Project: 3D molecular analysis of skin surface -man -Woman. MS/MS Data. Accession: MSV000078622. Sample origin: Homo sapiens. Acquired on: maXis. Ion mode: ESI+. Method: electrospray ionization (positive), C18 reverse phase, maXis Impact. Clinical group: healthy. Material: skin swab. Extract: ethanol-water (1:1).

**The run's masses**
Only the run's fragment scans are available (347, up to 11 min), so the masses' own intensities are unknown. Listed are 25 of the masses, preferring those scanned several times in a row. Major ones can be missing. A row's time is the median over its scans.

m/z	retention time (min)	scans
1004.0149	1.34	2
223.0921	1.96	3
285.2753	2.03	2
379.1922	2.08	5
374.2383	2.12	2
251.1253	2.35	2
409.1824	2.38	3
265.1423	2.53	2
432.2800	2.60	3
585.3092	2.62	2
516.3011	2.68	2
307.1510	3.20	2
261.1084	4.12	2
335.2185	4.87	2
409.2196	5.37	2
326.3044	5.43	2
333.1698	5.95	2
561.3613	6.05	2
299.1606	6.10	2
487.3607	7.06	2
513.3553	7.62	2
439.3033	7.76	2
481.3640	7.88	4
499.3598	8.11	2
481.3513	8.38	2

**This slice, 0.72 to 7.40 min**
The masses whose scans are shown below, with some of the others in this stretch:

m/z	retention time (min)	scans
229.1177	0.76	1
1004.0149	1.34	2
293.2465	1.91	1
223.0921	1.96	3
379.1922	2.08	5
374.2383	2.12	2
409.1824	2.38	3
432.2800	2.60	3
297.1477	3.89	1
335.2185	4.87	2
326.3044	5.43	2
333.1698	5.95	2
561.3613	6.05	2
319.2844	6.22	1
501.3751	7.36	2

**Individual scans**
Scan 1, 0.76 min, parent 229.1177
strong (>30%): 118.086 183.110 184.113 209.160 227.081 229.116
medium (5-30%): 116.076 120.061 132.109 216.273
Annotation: Tentative composition C10H17N2O4+. This scan alone may not settle the call. Much of the strong signal is not assigned to this ion.

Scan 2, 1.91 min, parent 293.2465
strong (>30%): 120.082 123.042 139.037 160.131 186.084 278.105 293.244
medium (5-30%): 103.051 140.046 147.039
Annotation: Tentative composition C14H33N2O4+. This scan alone may not settle the call. Much of the strong signal is not assigned to this ion.

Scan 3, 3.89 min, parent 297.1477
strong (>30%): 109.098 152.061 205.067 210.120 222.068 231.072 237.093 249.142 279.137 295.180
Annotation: Tentative composition C19H21O3+. Much of the strong signal is not assigned to this ion.

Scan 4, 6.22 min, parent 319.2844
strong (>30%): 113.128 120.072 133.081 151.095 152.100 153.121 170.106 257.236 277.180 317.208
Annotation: Tentative composition C18H39O4+. Much of the strong signal is not assigned to this ion.

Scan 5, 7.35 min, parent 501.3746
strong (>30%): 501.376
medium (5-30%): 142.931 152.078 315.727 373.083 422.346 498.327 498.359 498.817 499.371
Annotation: Tentative composition C26H54NaO7+. Another ion of the same compound would help confirm this.

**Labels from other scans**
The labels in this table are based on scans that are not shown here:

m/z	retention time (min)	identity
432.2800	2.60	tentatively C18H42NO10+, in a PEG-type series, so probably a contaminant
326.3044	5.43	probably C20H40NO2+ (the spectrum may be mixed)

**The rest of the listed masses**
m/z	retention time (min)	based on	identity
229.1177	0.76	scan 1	tentatively C10H17N2O4+ (the spectrum may be mixed)
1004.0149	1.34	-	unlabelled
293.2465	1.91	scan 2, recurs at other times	tentatively C14H33N2O4+ (the spectrum may be mixed) (perhaps background, or a peak's tail)
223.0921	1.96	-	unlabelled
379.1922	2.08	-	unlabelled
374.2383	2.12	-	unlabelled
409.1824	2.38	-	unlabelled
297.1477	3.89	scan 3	tentatively C19H21O3+ (the spectrum may be mixed)
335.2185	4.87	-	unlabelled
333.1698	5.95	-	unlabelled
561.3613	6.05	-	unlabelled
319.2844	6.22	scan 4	tentatively C18H39O4+ (the spectrum may be mixed)
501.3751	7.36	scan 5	tentatively C26H54NaO7+